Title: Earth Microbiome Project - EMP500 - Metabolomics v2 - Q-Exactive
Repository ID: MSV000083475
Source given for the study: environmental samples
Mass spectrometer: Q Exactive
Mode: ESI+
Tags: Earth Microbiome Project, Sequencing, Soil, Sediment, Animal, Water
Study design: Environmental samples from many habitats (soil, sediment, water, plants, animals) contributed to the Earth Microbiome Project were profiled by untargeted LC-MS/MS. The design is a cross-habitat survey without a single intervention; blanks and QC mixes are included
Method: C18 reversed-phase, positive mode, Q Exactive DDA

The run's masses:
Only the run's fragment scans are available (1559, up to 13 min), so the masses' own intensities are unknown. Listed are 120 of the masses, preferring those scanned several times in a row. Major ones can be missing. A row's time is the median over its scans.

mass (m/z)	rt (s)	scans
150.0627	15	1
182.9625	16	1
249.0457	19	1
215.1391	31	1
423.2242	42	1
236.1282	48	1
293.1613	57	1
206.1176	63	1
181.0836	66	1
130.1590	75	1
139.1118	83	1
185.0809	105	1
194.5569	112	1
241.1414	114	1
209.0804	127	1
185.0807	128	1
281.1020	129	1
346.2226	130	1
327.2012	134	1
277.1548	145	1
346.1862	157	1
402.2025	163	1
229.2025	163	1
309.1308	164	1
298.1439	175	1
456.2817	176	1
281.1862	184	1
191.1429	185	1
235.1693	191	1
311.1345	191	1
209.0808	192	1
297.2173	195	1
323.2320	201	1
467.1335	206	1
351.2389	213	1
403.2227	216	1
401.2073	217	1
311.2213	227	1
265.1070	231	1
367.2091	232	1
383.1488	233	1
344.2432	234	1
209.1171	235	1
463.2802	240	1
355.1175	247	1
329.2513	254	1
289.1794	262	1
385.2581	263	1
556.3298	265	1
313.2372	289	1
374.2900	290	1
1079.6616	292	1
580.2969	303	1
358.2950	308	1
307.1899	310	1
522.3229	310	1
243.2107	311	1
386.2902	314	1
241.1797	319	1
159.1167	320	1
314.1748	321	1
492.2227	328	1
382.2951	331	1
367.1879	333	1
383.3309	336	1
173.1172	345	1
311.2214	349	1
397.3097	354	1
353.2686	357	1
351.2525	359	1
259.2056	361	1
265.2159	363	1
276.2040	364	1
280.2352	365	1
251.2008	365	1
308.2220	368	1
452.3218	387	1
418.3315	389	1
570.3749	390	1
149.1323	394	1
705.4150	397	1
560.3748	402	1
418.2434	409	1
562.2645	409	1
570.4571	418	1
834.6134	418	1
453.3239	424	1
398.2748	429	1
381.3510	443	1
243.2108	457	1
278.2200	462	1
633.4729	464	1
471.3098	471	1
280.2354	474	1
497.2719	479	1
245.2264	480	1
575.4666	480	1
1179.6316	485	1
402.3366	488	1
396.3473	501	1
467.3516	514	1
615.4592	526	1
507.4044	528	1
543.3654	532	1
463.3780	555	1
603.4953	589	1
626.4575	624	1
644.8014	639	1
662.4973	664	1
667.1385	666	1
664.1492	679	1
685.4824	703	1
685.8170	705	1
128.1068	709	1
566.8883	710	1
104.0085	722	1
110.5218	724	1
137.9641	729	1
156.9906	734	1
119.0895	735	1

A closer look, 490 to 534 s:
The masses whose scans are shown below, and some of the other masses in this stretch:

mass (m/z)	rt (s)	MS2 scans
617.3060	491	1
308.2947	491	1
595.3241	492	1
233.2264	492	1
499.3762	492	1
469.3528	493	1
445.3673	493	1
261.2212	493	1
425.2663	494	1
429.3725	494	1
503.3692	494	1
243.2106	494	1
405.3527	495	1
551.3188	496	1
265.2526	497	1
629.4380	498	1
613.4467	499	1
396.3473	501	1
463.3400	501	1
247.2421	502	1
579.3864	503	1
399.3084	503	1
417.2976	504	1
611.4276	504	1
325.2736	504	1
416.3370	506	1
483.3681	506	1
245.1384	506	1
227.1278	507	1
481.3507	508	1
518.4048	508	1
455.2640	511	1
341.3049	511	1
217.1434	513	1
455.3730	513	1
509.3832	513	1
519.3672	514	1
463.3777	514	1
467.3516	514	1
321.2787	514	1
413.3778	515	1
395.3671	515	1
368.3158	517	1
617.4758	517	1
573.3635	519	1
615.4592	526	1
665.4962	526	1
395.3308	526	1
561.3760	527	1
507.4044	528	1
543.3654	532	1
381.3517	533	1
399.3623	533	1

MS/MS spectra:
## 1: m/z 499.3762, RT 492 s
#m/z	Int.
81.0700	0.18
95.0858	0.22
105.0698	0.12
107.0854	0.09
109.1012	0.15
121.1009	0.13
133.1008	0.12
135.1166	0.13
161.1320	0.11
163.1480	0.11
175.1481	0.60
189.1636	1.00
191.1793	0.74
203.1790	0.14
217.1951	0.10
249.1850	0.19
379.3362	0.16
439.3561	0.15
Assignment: Composition C32H51O4+; not identified further.

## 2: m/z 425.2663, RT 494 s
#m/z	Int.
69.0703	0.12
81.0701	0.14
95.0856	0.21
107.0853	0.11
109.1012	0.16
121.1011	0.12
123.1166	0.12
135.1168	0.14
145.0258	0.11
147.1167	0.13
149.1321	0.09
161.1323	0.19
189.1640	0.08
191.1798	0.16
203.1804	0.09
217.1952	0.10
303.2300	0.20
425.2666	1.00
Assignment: Likely formula C25H38O4 ([M+Na]+, ion C25H38NaO4+).

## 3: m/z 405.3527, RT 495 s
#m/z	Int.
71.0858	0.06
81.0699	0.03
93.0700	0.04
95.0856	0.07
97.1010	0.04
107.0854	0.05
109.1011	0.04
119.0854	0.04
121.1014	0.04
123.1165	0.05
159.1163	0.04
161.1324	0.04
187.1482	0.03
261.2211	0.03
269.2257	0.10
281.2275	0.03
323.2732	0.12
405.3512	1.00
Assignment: Ion formula probably C30H45+. A better scan would help confirm this.

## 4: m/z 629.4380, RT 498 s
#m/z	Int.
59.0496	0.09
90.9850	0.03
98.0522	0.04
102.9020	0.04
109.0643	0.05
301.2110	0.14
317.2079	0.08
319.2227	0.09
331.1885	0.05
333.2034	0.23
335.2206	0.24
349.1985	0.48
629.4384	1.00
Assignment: Ion formula probably C36H62NaO7+. A better scan would help confirm this.

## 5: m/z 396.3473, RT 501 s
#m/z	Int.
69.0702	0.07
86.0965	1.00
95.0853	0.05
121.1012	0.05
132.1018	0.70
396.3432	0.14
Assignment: Assigned ions: 132.1018 C6H14NO2+, 121.1012 C9H13+, 95.0853 C7H11+, 86.0965 C5H12N+, 69.0702 C5H9+. Likely formula C24H45NO3 ([M+H]+, ion C24H46NO3+). Class: Carboxylic acids and derivatives.

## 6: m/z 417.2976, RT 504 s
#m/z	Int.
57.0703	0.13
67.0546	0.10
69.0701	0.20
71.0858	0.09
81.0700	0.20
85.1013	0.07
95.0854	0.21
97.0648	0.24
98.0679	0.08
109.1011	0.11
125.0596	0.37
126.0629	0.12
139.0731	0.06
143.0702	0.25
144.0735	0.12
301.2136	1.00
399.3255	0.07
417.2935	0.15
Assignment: Likely formula C24H42O4 ([M+Na]+, ion C24H42NaO4+). A better scan would help confirm this.
Ranked candidates for C24H42O4 [M+Na]+: 8-hexanoyloxyoctadeca-9,12-dienoic acid, CCCCCC=CCC=CC(CCCCCCC(=O)O)OC(=O)CCCCC: 29% | not listed: 71%

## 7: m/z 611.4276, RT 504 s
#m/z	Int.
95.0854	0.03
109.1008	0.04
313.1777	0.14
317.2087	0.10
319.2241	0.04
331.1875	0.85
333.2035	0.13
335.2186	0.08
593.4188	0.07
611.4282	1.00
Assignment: Peaks explained: 331.1875 C18H28NaO4+, 313.1777 C18H26NaO3+. Ion formula probably C36H60NaO6+.

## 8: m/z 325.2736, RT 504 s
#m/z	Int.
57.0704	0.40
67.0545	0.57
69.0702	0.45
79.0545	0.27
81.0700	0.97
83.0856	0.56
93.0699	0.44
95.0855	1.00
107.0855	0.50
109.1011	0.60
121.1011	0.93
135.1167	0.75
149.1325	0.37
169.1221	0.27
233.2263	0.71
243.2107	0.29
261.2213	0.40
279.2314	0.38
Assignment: Mass differences fit C2H6O to 279.2314. Likely formula C20H36O3 ([M+H]+, ion C20H37O3+). Class: Fatty Acyls.

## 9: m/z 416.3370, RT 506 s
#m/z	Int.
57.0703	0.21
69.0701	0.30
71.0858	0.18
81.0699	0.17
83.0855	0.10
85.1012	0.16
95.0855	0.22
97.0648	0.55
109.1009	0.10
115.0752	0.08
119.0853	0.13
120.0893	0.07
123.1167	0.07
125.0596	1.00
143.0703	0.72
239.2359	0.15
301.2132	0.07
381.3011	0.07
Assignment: Composition C23H46NO5+; not identified further. Class: Fatty Acyls.

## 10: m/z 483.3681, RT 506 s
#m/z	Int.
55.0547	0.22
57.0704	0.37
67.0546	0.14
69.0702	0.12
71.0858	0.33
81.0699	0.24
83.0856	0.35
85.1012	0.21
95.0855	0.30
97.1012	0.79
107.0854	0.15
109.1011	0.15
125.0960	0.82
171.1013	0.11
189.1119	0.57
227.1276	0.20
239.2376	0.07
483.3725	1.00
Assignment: Fragments with one fitting formula: 125.0960 C8H13O+, 97.1012 C7H13+, 83.0856 C6H11+, 71.0858 C5H11+, 57.0704 C4H9+. Ranked ion formulas (unconfirmed): C28H51O6+ 0.90. If right, neutral C28H50O6, [M+H]+.

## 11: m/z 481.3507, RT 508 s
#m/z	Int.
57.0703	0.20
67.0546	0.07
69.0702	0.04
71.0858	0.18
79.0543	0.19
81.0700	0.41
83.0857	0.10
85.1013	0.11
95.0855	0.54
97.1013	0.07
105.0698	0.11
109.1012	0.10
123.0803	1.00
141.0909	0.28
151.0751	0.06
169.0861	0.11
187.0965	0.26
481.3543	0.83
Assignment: Fragment formulas: 123.0803 C8H11O+, 95.0855 C7H11+, 81.0700 C6H9+. Ion formula probably C28H49O6+.

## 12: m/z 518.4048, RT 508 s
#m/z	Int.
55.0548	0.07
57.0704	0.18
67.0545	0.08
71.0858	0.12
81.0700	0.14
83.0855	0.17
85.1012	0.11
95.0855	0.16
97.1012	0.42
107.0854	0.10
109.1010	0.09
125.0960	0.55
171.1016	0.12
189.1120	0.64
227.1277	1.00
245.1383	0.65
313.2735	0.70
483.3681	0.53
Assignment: Mass differences fit H2O + NH3 to 483.3681. Fragment formulas: 313.2735 C19H37O3+, 245.1383 C12H21O5+, 227.1277 C12H19O4+. Ion formula probably C28H56NO7+.

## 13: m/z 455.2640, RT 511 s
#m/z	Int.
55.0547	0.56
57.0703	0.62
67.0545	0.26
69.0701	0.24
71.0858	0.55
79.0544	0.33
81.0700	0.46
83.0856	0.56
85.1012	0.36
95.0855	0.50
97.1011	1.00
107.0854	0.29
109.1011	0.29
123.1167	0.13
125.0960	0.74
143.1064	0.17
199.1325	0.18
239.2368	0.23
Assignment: Assigned product ions: 125.0960 C8H13O+, 97.1011 C7H13+, 57.0703 C4H9+. Ion formula probably C24H39O8+.

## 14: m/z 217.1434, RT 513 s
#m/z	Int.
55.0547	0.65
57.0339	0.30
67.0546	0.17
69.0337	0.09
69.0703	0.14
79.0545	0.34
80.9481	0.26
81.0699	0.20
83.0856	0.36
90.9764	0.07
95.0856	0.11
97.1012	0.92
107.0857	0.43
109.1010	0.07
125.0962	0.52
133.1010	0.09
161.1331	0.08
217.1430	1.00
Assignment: Tentatively the lipid MG 8:0;O (C11H22O5, [M+H-H2O]+).

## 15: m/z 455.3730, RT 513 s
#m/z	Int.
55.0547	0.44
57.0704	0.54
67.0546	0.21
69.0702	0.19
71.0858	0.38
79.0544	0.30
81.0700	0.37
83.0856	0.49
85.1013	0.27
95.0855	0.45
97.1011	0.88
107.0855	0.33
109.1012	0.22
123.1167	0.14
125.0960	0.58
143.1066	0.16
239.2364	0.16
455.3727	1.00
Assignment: Ion formula probably C27H51O5+. Class: Glycerolipids.

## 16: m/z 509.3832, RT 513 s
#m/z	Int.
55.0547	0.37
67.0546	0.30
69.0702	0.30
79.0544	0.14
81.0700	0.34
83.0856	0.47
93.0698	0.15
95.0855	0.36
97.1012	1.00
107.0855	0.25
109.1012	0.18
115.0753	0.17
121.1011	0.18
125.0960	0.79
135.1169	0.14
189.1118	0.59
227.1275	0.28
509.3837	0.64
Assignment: Ion formula probably C30H53O6+.

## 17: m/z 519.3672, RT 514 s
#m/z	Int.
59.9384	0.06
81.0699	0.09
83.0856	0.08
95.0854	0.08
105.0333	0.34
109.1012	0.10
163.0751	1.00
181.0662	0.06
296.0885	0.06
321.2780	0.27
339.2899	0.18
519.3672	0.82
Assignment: Ion formula probably C31H51O6+.

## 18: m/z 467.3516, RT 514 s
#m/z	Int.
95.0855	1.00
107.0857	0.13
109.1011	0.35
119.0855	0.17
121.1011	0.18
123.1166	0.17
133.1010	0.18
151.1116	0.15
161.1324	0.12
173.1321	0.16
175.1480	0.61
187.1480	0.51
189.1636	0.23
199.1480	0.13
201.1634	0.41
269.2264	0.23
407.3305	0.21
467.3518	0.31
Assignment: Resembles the [M+H-H2O]+ spectrum of methyl betulonate (C=C(C)C1CCC2(C(=O)OC)CCC3(C)C(CCC4C5(C)CCC(=O)C(C)(C)C5CCC43C)C12, m/z 451.3571); the precursor differs by +O. That gives C31H47O3+. Reads as an extra oxygen (hydroxylated or oxidized form). The formula is firmer than the structure.

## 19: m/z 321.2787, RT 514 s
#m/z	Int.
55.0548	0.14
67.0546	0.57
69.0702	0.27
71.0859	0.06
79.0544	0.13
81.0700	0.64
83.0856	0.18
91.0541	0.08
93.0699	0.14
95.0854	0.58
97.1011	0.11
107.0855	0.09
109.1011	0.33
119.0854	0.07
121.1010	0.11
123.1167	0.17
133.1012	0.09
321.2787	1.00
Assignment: Composition C21H37O2+; not identified further.

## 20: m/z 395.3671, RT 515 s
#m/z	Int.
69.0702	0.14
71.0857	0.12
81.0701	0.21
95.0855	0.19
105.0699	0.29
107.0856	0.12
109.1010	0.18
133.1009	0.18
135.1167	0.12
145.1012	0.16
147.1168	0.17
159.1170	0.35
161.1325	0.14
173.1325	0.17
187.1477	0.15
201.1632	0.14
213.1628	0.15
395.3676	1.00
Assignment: Likely formula C29H50O2 ([M+H-2H2O]+, ion C29H47+). Class: Steroids and steroid derivatives.

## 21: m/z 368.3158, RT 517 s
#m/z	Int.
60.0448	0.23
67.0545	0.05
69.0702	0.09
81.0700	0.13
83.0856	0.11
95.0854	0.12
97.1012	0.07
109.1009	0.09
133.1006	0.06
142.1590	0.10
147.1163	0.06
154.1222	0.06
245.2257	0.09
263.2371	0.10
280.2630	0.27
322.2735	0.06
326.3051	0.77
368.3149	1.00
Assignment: Ion formula probably C22H42NO3+.

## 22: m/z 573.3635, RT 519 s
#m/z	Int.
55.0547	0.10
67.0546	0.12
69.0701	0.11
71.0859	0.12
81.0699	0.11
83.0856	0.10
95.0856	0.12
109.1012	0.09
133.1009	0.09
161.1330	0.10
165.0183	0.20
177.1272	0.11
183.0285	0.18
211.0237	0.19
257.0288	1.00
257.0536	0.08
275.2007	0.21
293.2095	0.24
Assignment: Fragments with one fitting formula: 95.0856 C7H11+, 81.0699 C6H9+, 71.0859 C5H11+, 69.0701 C5H9+, 67.0546 C5H7+.

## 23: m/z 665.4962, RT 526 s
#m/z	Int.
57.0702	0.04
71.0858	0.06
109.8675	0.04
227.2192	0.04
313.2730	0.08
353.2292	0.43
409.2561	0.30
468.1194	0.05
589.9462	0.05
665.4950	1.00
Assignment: Assigned product ions: 409.2561 C21H38NaO6+, 353.2292 C18H34NaO5+, 313.2730 C19H37O3+, 71.0858 C5H11+. Ion formula probably C37H70NaO8+.

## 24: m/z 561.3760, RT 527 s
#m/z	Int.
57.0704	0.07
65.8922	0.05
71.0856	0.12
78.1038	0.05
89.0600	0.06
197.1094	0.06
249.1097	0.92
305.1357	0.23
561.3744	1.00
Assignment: Fragment formulas: 305.1357 C15H22NaO5+, 249.1097 C12H18NaO4+, 71.0856 C5H11+, 57.0704 C4H9+. Ion formula probably C31H54NaO7+.

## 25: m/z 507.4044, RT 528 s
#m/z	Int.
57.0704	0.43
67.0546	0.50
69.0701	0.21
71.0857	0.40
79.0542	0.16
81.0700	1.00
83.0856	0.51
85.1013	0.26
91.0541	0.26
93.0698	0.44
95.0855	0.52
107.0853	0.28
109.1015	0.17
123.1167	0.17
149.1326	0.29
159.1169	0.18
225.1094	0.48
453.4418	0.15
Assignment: Assigned product ions: 95.0855 C7H11+, 83.0856 C6H11+, 81.0700 C6H9+, 67.0546 C5H7+. Ion formula probably C31H55O5+.

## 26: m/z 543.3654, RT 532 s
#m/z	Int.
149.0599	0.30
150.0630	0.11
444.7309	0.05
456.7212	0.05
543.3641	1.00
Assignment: Ion formula probably C31H52NaO6+. This ion alone may not settle the call.

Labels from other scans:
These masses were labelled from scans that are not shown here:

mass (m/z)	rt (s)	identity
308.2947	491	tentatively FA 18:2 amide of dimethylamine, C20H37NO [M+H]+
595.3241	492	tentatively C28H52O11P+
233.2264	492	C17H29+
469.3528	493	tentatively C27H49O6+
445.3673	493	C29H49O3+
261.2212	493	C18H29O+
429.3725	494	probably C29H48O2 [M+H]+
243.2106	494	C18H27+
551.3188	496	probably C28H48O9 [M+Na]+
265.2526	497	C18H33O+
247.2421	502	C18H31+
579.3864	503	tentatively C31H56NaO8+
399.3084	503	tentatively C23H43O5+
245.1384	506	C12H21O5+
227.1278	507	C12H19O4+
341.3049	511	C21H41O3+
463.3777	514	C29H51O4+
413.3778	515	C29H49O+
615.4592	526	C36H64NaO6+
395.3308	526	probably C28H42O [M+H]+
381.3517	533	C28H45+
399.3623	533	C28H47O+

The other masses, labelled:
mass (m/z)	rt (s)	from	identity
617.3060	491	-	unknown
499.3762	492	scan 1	C32H51O4+
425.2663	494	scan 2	probably C25H38O4 [M+Na]+
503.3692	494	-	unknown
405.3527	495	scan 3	tentatively C30H45+
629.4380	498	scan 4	tentatively C36H62NaO7+
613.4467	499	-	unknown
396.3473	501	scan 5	probably C24H45NO3 [M+H]+
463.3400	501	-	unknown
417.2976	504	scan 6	probably C24H42O4 [M+Na]+
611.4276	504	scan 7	tentatively C36H60NaO6+
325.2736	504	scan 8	probably C20H36O3 [M+H]+
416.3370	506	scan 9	C23H46NO5+
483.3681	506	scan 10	unknown
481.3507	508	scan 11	tentatively C28H49O6+
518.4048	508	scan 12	tentatively C28H56NO7+
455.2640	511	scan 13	tentatively C24H39O8+
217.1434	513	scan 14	tentatively MG 8:0;O, C11H22O5 [M+H-H2O]+
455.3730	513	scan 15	tentatively C27H51O5+
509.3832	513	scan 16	tentatively C30H53O6+
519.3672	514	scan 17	tentatively C31H51O6+
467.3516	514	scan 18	C31H47O3+
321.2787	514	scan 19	C21H37O2+
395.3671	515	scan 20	probably C29H50O2 [M+H-2H2O]+
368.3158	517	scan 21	tentatively C22H42NO3+
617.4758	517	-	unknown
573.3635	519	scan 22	unknown
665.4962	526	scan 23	tentatively C37H70NaO8+
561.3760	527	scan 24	tentatively C31H54NaO7+
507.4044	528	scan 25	tentatively C31H55O5+
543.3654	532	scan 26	tentatively C31H52NaO6+